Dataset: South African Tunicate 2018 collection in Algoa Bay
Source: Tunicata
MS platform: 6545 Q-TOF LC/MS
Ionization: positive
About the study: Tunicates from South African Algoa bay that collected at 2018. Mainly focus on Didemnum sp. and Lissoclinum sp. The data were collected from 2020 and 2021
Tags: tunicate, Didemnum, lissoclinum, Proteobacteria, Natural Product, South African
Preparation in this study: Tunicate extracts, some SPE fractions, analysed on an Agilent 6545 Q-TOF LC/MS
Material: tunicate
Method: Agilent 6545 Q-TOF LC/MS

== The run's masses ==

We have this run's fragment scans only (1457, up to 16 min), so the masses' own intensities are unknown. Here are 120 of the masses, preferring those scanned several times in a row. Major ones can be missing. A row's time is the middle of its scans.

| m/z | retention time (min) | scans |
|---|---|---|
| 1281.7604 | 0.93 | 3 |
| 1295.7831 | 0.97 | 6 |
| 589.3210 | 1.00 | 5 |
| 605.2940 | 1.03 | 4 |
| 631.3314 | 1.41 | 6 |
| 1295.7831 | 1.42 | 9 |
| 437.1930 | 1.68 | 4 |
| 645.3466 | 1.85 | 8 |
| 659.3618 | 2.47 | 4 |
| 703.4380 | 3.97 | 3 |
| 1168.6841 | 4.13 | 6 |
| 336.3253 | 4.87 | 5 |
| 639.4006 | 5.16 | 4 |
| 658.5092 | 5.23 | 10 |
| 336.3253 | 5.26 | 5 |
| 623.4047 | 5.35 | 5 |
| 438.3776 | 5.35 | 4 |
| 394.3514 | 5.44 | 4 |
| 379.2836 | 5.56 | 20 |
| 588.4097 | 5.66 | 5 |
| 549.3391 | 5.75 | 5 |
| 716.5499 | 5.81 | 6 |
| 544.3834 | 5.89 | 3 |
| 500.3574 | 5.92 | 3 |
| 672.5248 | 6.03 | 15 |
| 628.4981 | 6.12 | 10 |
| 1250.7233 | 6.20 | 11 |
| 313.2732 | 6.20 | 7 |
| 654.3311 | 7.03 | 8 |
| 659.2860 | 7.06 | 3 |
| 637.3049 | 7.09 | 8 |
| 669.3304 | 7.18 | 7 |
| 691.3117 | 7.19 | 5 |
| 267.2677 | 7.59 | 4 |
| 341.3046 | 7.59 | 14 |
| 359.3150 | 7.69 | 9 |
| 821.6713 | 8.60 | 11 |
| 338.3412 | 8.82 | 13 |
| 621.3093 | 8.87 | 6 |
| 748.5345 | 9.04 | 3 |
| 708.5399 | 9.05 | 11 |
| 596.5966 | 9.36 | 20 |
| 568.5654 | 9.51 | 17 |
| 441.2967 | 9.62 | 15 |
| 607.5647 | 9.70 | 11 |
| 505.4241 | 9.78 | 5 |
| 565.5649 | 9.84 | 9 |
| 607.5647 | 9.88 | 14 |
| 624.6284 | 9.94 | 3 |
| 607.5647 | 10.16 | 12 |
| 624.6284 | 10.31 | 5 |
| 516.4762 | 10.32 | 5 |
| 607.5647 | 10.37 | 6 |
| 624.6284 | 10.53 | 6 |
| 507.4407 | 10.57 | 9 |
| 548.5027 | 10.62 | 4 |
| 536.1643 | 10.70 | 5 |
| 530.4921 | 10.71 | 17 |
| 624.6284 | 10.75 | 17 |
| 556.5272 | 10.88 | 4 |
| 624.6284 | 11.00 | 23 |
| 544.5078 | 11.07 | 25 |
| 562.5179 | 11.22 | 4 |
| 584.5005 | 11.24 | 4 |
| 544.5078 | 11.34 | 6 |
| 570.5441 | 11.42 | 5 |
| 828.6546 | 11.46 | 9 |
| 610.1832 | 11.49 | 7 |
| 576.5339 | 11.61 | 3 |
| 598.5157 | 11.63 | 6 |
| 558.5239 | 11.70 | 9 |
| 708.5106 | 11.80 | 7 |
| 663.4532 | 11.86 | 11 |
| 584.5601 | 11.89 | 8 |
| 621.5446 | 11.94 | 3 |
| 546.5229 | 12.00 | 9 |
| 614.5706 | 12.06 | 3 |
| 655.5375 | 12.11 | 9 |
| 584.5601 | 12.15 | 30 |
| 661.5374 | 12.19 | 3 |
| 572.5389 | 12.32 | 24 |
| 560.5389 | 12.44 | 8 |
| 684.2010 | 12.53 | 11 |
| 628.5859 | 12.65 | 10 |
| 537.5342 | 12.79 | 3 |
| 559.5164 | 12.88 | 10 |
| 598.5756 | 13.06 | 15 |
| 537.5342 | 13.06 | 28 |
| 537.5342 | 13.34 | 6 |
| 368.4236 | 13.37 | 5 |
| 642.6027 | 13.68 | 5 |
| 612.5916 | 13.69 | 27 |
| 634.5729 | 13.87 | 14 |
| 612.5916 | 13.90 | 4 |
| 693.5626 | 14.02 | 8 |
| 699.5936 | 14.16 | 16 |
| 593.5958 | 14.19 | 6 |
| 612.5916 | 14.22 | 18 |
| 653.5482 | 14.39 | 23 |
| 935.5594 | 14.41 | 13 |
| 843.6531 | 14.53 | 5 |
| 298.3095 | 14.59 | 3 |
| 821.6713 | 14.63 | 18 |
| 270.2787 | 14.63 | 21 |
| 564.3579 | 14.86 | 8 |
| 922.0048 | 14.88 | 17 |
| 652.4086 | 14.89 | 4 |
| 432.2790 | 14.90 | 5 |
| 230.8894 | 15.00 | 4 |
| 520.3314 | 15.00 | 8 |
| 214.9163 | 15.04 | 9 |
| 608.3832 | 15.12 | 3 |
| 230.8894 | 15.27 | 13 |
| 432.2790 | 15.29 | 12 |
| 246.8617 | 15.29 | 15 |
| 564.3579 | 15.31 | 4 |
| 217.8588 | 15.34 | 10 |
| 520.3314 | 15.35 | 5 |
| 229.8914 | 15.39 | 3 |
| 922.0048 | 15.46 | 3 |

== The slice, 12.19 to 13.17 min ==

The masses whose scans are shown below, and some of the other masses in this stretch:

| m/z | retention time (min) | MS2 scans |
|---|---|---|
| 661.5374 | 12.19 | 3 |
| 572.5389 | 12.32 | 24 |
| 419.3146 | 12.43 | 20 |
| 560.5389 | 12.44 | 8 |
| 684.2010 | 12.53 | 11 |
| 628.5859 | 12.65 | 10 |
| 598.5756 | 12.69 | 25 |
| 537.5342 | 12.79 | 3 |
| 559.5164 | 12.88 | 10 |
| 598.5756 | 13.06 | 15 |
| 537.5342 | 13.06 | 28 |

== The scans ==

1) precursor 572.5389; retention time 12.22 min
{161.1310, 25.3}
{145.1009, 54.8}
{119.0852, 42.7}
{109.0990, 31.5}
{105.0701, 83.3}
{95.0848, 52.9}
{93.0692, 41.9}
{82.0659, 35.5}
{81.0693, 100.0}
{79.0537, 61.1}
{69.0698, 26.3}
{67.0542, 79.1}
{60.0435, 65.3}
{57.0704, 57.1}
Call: Tentative composition C38H70NO2+. A better scan would help confirm this.
Assigned peaks: 145.1009 = C11H13+ | 119.0852 = C9H11+ | 105.0701 = C8H9+ | 95.0848 = C7H11+ | 93.0692 = C7H9+ | 82.0659 = C5H8N+ | 81.0693 = C6H9+ | 79.0537 = C6H7+ | 69.0698 = C5H9+ | 67.0542 = C5H7+ | 60.0435 = C2H6NO+ | 57.0704 = C4H9+

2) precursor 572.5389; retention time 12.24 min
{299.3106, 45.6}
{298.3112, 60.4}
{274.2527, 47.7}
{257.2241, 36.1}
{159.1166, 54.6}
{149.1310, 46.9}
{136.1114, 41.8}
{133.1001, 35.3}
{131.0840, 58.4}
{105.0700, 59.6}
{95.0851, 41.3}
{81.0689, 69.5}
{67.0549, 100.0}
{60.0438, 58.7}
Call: Tentative composition C38H70NO2+.
Assigned peaks: 298.3112 = C19H40NO+ | 274.2527 = C19H32N+ | 159.1166 = C12H15+ | 136.1114 = C9H14N+ | 133.1001 = C10H13+ | 105.0700 = C8H9+ | 95.0851 = C7H11+ | 81.0689 = C6H9+ | 67.0549 = C5H7+ | 60.0438 = C2H6NO+

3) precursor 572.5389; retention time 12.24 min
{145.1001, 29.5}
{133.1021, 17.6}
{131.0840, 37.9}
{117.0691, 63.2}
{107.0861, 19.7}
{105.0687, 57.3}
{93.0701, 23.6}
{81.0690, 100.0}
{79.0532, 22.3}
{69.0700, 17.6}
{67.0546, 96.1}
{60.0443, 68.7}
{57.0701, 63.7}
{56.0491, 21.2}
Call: Tentative composition C38H70NO2+. A better scan would help confirm this.
Assigned peaks: 117.0691 = C9H9+ | 107.0861 = C8H11+ | 93.0701 = C7H9+ | 81.0690 = C6H9+ | 79.0532 = C6H7+ | 69.0700 = C5H9+ | 67.0546 = C5H7+ | 60.0443 = C2H6NO+ | 57.0701 = C4H9+ | 56.0491 = C3H6N+

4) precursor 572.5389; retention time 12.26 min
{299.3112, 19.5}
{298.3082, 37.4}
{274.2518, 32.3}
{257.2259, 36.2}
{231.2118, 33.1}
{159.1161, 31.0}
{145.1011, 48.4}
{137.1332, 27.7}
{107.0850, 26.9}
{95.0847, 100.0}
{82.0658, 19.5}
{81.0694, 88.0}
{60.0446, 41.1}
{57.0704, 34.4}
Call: Tentative composition C38H70NO2+. A better scan would help confirm this.
Assigned peaks: 274.2518 = C19H32N+ | 257.2259 = C19H29+ | 231.2118 = C17H27+ | 159.1161 = C12H15+ | 145.1011 = C11H13+ | 137.1332 = C10H17+ | 107.0850 = C8H11+ | 95.0847 = C7H11+ | 81.0694 = C6H9+ | 57.0704 = C4H9+

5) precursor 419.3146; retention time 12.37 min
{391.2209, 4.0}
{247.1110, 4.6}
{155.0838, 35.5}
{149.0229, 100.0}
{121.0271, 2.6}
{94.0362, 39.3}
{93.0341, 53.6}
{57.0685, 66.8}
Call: Ion C26H43O4+, likely [M+H]+ of C26H42O4; structure open. Class: Benzene and substituted derivatives.
Structure candidates for C26H42O4 [M+H]+, most likely first: Diisononyl phthalate, CC(C)CCCCCCOC(=O)c1ccccc1C(=O)OCCCCCCC(C)C 26% | Octyl decyl phthalate, CCCCCCCCCCOC(=O)c1ccccc1C(=O)OCCCCCCCC 6% | Bis(3,5,5-trimethylhexyl) phthalate, CC(CCOC(=O)c1ccccc1C(=O)OCCC(C)CC(C)(C)C)CC(C)(C)C 4% | Dinonyl phthalate, CCCCCCCCCOC(=O)c1ccccc1C(=O)OCCCCCCCCC 4% | other 60%
Assigned peaks: 149.0229 = C8H5O3+ | 93.0341 = C6H5O+

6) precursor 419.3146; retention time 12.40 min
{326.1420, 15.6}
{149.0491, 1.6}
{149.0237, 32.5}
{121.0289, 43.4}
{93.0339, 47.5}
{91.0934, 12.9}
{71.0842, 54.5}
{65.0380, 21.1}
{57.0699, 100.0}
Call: Putatively Diisononyl phthalate (C26H42O4, [M+H]+): CC(C)CCCCCCOC(=O)c1ccccc1C(=O)OCCCCCCC(C)C Regioisomers cannot be ruled out by MS2.
Assigned peaks: 149.0237 = C8H5O3+ | 121.0289 = C7H5O2+ | 93.0339 = C6H5O+ | 65.0380 = C5H5+ | 57.0699 = C4H9+

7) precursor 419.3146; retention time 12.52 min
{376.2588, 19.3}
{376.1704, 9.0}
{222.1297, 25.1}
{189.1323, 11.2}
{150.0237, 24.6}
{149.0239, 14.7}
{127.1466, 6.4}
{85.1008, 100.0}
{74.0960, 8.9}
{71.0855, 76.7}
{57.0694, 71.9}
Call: Ion C26H43O4+, likely [M+H]+ of C26H42O4; structure open. Class: Benzene and substituted derivatives.
Assigned peaks: 376.2588 = C23H36O4+• | 149.0239 = C8H5O3+ | 85.1008 = C6H13+ | 71.0855 = C5H11+ | 57.0694 = C4H9+

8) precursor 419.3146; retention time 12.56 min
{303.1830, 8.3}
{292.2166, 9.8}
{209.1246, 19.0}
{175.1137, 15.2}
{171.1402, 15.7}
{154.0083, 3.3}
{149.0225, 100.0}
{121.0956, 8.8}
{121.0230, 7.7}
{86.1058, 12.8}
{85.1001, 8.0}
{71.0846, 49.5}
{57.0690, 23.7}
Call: Ion C26H43O4+, likely [M+H]+ of C26H42O4; structure open. A better scan would help confirm this.
Assigned peaks: 149.0225 = C8H5O3+ | 71.0846 = C5H11+ | 57.0690 = C4H9+

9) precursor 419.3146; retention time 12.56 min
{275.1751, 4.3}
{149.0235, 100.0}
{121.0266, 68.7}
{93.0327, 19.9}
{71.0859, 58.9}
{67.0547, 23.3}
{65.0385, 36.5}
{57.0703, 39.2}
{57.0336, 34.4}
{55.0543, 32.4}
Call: Diisononyl phthalate, C26H42O4, [M+H]+, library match (level 2). SMILES CC(C)CCCCCCOC(=O)c1ccccc1C(=O)OCCCCCCC(C)C Regioisomers cannot be ruled out by MS2. Class: Benzenoids / Benzene and substituted derivatives.
Assigned peaks: 149.0235 = C8H5O3+ | 93.0327 = C6H5O+ | 71.0859 = C5H11+ | 65.0385 = C5H5+ | 57.0703 = C4H9+

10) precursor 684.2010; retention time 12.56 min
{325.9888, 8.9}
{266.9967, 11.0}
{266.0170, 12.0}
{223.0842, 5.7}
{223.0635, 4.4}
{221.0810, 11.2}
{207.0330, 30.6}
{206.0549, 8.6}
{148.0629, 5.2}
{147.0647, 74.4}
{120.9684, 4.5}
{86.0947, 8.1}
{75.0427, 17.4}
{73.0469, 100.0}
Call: Reads as siloxane background ion.

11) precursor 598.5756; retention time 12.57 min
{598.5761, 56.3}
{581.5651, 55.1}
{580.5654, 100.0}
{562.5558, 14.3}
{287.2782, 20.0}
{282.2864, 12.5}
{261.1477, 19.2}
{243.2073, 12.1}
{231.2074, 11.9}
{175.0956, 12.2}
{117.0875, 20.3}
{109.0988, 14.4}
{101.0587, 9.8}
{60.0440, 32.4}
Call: Ion C37H76NO4+, likely [M+H]+ of C37H75NO4; structure open.

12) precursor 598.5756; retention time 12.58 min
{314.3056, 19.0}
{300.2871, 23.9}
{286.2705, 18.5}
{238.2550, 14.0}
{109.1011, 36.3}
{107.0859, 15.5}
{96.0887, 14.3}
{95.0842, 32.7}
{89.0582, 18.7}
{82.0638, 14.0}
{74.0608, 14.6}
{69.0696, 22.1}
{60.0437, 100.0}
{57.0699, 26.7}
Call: Likely the lipid Cer 37:0;O3 (C37H75NO4, [M+H]+).
Assigned peaks: 314.3056 = C19H40NO2+ | 109.1011 = C8H13+ | 107.0859 = C8H11+ | 74.0608 = C3H8NO+ | 69.0696 = C5H9+ | 60.0437 = C2H6NO+ | 57.0699 = C4H9+

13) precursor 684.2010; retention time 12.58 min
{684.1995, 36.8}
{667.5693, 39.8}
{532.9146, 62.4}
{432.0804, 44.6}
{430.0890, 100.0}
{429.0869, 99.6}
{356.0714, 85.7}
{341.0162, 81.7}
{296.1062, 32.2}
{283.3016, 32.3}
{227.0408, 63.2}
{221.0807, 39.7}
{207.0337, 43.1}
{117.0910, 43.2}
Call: Reads as siloxane background ion. A better scan would help confirm this.

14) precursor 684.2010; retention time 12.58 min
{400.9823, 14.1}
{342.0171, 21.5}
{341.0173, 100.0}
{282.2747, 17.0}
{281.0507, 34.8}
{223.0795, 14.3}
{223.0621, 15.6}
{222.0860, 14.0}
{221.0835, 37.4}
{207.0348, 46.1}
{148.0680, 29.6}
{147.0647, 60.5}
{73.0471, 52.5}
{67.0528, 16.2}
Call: Reads as siloxane background ion.

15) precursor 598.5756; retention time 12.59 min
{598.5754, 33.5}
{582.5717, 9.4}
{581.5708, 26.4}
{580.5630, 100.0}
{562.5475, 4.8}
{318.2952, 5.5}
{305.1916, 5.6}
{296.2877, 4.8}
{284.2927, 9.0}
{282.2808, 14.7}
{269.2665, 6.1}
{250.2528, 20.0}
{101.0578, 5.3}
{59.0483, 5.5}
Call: A weak lead: Cer 37:0;O3, C37H75NO4, [M+H]+.
Assigned peaks: 598.5754 = precursor | 580.5630 = C37H74NO3+ | 250.2528 = C17H32N+ | 59.0483 = C3H7O+

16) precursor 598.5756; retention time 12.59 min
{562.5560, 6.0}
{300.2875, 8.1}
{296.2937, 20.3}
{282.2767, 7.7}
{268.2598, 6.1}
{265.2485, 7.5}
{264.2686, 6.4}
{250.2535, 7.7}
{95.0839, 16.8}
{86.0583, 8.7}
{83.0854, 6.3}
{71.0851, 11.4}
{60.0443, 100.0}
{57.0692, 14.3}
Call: Ion C37H76NO4+, likely [M+H]+ of C37H75NO4; structure open. Class: Sphingolipids.
Assigned peaks: 562.5560 = C37H72NO2+ | 296.2937 = C19H38NO+ | 264.2686 = C18H34N+ | 250.2535 = C17H32N+ | 83.0854 = C6H11+ | 71.0851 = C5H11+ | 60.0443 = C2H6NO+ | 57.0692 = C4H9+

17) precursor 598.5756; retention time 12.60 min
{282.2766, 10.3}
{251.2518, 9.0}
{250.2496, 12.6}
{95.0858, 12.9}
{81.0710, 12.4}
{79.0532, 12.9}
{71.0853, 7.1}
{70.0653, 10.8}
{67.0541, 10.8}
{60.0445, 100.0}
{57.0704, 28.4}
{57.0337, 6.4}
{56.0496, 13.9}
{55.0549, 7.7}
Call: Ion C37H76NO4+, likely [M+H]+ of C37H75NO4; structure open. Class: Sphingolipids.
Assigned peaks: 95.0858 = C7H11+ | 71.0853 = C5H11+ | 70.0653 = C4H8N+ | 67.0541 = C5H7+ | 60.0445 = C2H6NO+ | 57.0704 = C4H9+ | 57.0337 = C3H5O+ | 56.0496 = C3H6N+ | 55.0549 = C4H7+

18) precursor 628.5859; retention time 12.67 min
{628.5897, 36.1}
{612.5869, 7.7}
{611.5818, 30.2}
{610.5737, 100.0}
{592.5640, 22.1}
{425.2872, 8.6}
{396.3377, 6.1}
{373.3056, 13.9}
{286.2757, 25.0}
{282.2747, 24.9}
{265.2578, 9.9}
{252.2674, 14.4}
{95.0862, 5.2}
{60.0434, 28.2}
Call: Ion C38H78NO5+, likely [M+H]+ of C38H77NO5; structure open. Class: Sphingolipids.
Assigned peaks: 628.5897 = precursor | 610.5737 = C38H76NO4+ | 592.5640 = C38H74NO3+ | 252.2674 = C17H34N+ | 95.0862 = C7H11+

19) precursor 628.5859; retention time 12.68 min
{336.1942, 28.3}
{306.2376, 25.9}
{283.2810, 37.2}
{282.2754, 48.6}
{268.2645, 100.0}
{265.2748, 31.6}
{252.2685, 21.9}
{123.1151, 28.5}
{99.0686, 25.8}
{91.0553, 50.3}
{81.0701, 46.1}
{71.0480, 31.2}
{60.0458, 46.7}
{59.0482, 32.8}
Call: Tentative composition C38H78NO5+.

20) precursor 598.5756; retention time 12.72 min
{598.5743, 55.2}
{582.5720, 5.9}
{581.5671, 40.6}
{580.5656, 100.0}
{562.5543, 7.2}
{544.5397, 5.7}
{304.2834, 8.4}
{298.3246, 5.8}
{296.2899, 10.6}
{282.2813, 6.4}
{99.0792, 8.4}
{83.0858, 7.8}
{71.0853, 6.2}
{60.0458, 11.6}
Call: Ion C37H76NO4+, likely [M+H]+ of C37H75NO4; structure open. Class: Sphingolipids. A better scan would help confirm this.
Assigned peaks: 598.5743 = precursor | 580.5656 = C37H74NO3+ | 562.5543 = C37H72NO2+ | 304.2834 = C17H38NO3+ | 83.0858 = C6H11+ | 71.0853 = C5H11+

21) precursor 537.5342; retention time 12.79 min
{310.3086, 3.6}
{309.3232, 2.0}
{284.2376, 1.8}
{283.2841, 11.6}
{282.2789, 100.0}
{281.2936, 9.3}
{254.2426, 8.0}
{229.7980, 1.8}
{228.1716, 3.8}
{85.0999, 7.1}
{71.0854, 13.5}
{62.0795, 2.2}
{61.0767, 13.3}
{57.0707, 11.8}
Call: Ion C34H69N2O2+, likely [M+H]+ of C34H68N2O2; structure open.
Structure candidates for C34H68N2O2 [M+H]+, most likely first: N-[2-(hexadecanoylamino)ethyl]hexadecanamide, CCCCCCCCCCCCCCCC(=O)NCCNC(=O)CCCCCCCCCCCCCCC 50% | other 50%
Assigned peaks: 282.2789 = C18H36NO+ | 281.2936 = C18H37N2+ | 71.0854 = C5H11+ | 61.0767 = C2H9N2+ | 57.0707 = C4H9+

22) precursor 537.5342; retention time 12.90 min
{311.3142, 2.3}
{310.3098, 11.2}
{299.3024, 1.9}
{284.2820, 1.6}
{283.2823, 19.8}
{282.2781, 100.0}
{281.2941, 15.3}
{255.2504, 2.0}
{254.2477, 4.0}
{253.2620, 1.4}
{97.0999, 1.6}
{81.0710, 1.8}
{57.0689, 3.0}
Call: Ion C34H69N2O2+, likely [M+H]+ of C34H68N2O2; structure open.
Structure candidates for C34H68N2O2 [M+H]+, most likely first: N-[2-(hexadecanoylamino)ethyl]hexadecanamide, CCCCCCCCCCCCCCCC(=O)NCCNC(=O)CCCCCCCCCCCCCCC 50% | other 50%
Assigned peaks: 310.3098 = C20H40NO+ | 282.2781 = C18H36NO+ | 281.2941 = C18H37N2+ | 254.2477 = C16H32NO+

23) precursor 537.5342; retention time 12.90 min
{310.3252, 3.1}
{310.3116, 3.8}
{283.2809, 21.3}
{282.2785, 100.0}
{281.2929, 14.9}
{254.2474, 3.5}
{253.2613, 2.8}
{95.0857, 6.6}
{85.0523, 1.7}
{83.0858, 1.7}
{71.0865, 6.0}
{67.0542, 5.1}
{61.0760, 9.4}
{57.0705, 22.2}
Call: Ion C34H69N2O2+, likely [M+H]+ of C34H68N2O2; structure open.
Structure candidates for C34H68N2O2 [M+H]+, most likely first: N-[2-(hexadecanoylamino)ethyl]hexadecanamide, CCCCCCCCCCCCCCCC(=O)NCCNC(=O)CCCCCCCCCCCCCCC 50% | other 50%
Assigned peaks: 282.2785 = C18H36NO+ | 95.0857 = C7H11+ | 67.0542 = C5H7+ | 61.0760 = C2H9N2+ | 57.0705 = C4H9+

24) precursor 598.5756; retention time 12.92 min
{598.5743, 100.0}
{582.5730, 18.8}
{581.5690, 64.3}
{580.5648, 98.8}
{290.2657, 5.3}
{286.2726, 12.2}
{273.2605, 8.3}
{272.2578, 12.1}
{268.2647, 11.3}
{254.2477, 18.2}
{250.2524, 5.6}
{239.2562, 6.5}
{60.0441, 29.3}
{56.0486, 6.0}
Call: Ion C37H76NO4+, likely [M+H]+ of C37H75NO4; structure open. Class: Sphingolipids.
Assigned peaks: 598.5743 = precursor | 580.5648 = C37H74NO3+ | 286.2726 = C17H36NO2+ | 272.2578 = C16H34NO2+ | 268.2647 = C17H34NO+ | 254.2477 = C16H32NO+ | 250.2524 = C17H32N+ | 60.0441 = C2H6NO+ | 56.0486 = C3H6N+

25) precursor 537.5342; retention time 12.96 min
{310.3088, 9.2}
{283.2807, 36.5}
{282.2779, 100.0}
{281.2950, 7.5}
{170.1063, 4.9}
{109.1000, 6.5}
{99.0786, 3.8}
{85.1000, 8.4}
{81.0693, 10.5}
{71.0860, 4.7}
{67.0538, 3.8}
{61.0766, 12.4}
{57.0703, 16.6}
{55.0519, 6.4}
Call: Ion C34H69N2O2+, likely [M+H]+ of C34H68N2O2; structure open.
Structure candidates for C34H68N2O2 [M+H]+, most likely first: N-[2-(hexadecanoylamino)ethyl]hexadecanamide, CCCCCCCCCCCCCCCC(=O)NCCNC(=O)CCCCCCCCCCCCCCC 50% | other 50%
Assigned peaks: 310.3088 = C20H40NO+ | 282.2779 = C18H36NO+ | 281.2950 = C18H37N2+ | 81.0693 = C6H9+ | 71.0860 = C5H11+ | 61.0766 = C2H9N2+ | 57.0703 = C4H9+

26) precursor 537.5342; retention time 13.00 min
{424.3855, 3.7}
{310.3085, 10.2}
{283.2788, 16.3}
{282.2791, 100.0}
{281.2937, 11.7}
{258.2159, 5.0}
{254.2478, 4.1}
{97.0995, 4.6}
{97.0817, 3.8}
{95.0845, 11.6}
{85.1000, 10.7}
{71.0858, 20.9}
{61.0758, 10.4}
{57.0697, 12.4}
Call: Ion C34H69N2O2+, likely [M+H]+ of C34H68N2O2; structure open.
Structure candidates for C34H68N2O2 [M+H]+, most likely first: N-[2-(hexadecanoylamino)ethyl]hexadecanamide, CCCCCCCCCCCCCCCC(=O)NCCNC(=O)CCCCCCCCCCCCCCC 50% | other 50%
Assigned peaks: 310.3085 = C20H40NO+ | 282.2791 = C18H36NO+ | 281.2937 = C18H37N2+ | 254.2478 = C16H32NO+ | 95.0845 = C7H11+ | 71.0858 = C5H11+ | 61.0758 = C2H9N2+ | 57.0697 = C4H9+

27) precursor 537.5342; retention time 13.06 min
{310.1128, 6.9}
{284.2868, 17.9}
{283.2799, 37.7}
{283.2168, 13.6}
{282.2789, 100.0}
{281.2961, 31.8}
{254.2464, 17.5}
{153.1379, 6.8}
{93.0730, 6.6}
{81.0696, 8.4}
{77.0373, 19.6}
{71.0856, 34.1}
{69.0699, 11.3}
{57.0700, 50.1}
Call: Ion C34H69N2O2+, likely [M+H]+ of C34H68N2O2; structure open.
Structure candidates for C34H68N2O2 [M+H]+, most likely first: N-[2-(hexadecanoylamino)ethyl]hexadecanamide, CCCCCCCCCCCCCCCC(=O)NCCNC(=O)CCCCCCCCCCCCCCC 50% | other 50%
Assigned peaks: 282.2789 = C18H36NO+ | 281.2961 = C18H37N2+ | 254.2464 = C16H32NO+ | 153.1379 = C9H17N2+ | 81.0696 = C6H9+ | 71.0856 = C5H11+ | 69.0699 = C5H9+ | 57.0700 = C4H9+

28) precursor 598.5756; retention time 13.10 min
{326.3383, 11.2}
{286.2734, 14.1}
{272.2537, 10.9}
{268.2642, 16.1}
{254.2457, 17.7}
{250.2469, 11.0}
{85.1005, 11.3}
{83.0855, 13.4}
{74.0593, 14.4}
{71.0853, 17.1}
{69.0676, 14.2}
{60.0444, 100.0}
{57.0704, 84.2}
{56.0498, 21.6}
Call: Tentative composition C37H76NO4+.
Assigned peaks: 286.2734 = C17H36NO2+ | 268.2642 = C17H34NO+ | 85.1005 = C6H13+ | 83.0855 = C6H11+ | 74.0593 = C3H8NO+ | 71.0853 = C5H11+ | 60.0444 = C2H6NO+ | 57.0704 = C4H9+ | 56.0498 = C3H6N+

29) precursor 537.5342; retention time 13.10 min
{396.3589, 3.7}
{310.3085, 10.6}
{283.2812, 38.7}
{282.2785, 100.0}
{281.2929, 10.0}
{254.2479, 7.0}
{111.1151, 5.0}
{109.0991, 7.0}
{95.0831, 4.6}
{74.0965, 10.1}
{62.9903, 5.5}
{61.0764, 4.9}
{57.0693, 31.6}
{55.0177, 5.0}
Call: Ion C34H69N2O2+, likely [M+H]+ of C34H68N2O2; structure open.
Structure candidates for C34H68N2O2 [M+H]+, most likely first: N-[2-(hexadecanoylamino)ethyl]hexadecanamide, CCCCCCCCCCCCCCCC(=O)NCCNC(=O)CCCCCCCCCCCCCCC 50% | other 50%
Assigned peaks: 310.3085 = C20H40NO+ | 282.2785 = C18H36NO+ | 254.2479 = C16H32NO+ | 74.0965 = C4H12N+ | 61.0764 = C2H9N2+ | 57.0693 = C4H9+ | 55.0177 = C3H3O+

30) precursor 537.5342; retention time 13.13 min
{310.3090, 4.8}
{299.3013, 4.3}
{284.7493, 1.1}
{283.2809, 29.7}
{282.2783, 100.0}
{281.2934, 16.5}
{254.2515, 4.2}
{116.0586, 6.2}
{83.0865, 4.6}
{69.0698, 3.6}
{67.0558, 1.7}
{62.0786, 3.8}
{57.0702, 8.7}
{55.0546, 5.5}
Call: Ion C34H69N2O2+, likely [M+H]+ of C34H68N2O2; structure open.
Structure candidates for C34H68N2O2 [M+H]+, most likely first: N-[2-(hexadecanoylamino)ethyl]hexadecanamide, CCCCCCCCCCCCCCCC(=O)NCCNC(=O)CCCCCCCCCCCCCCC 50% | other 50%
Assigned peaks: 310.3090 = C20H40NO+ | 282.2783 = C18H36NO+ | 281.2934 = C18H37N2+ | 57.0702 = C4H9+ | 55.0546 = C4H7+

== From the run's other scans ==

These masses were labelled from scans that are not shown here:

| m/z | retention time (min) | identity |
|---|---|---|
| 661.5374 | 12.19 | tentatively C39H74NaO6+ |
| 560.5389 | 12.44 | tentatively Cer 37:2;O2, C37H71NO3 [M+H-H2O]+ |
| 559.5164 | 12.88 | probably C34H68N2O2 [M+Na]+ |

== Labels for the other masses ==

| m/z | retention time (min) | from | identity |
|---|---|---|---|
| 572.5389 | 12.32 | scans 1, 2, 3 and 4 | tentatively C38H70NO2+ |
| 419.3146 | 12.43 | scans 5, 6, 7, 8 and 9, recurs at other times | putatively Diisononyl phthalate or an isomer, C26H42O4 [M+H]+, usually a lab contaminant (perhaps background, or a peak's tail) |
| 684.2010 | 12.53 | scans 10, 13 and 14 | probably a siloxane background ion |
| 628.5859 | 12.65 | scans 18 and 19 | probably C38H77NO5 [M+H]+ |
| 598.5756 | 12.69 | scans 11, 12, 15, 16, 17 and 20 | likely Cer 37:0;O3, C37H75NO4 [M+H]+ |
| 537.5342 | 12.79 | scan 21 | probably C34H68N2O2 [M+H]+ |
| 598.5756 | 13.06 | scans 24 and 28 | probably C37H75NO4 [M+H]+ |
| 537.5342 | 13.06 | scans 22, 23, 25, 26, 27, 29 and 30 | probably C34H68N2O2 [M+H]+ |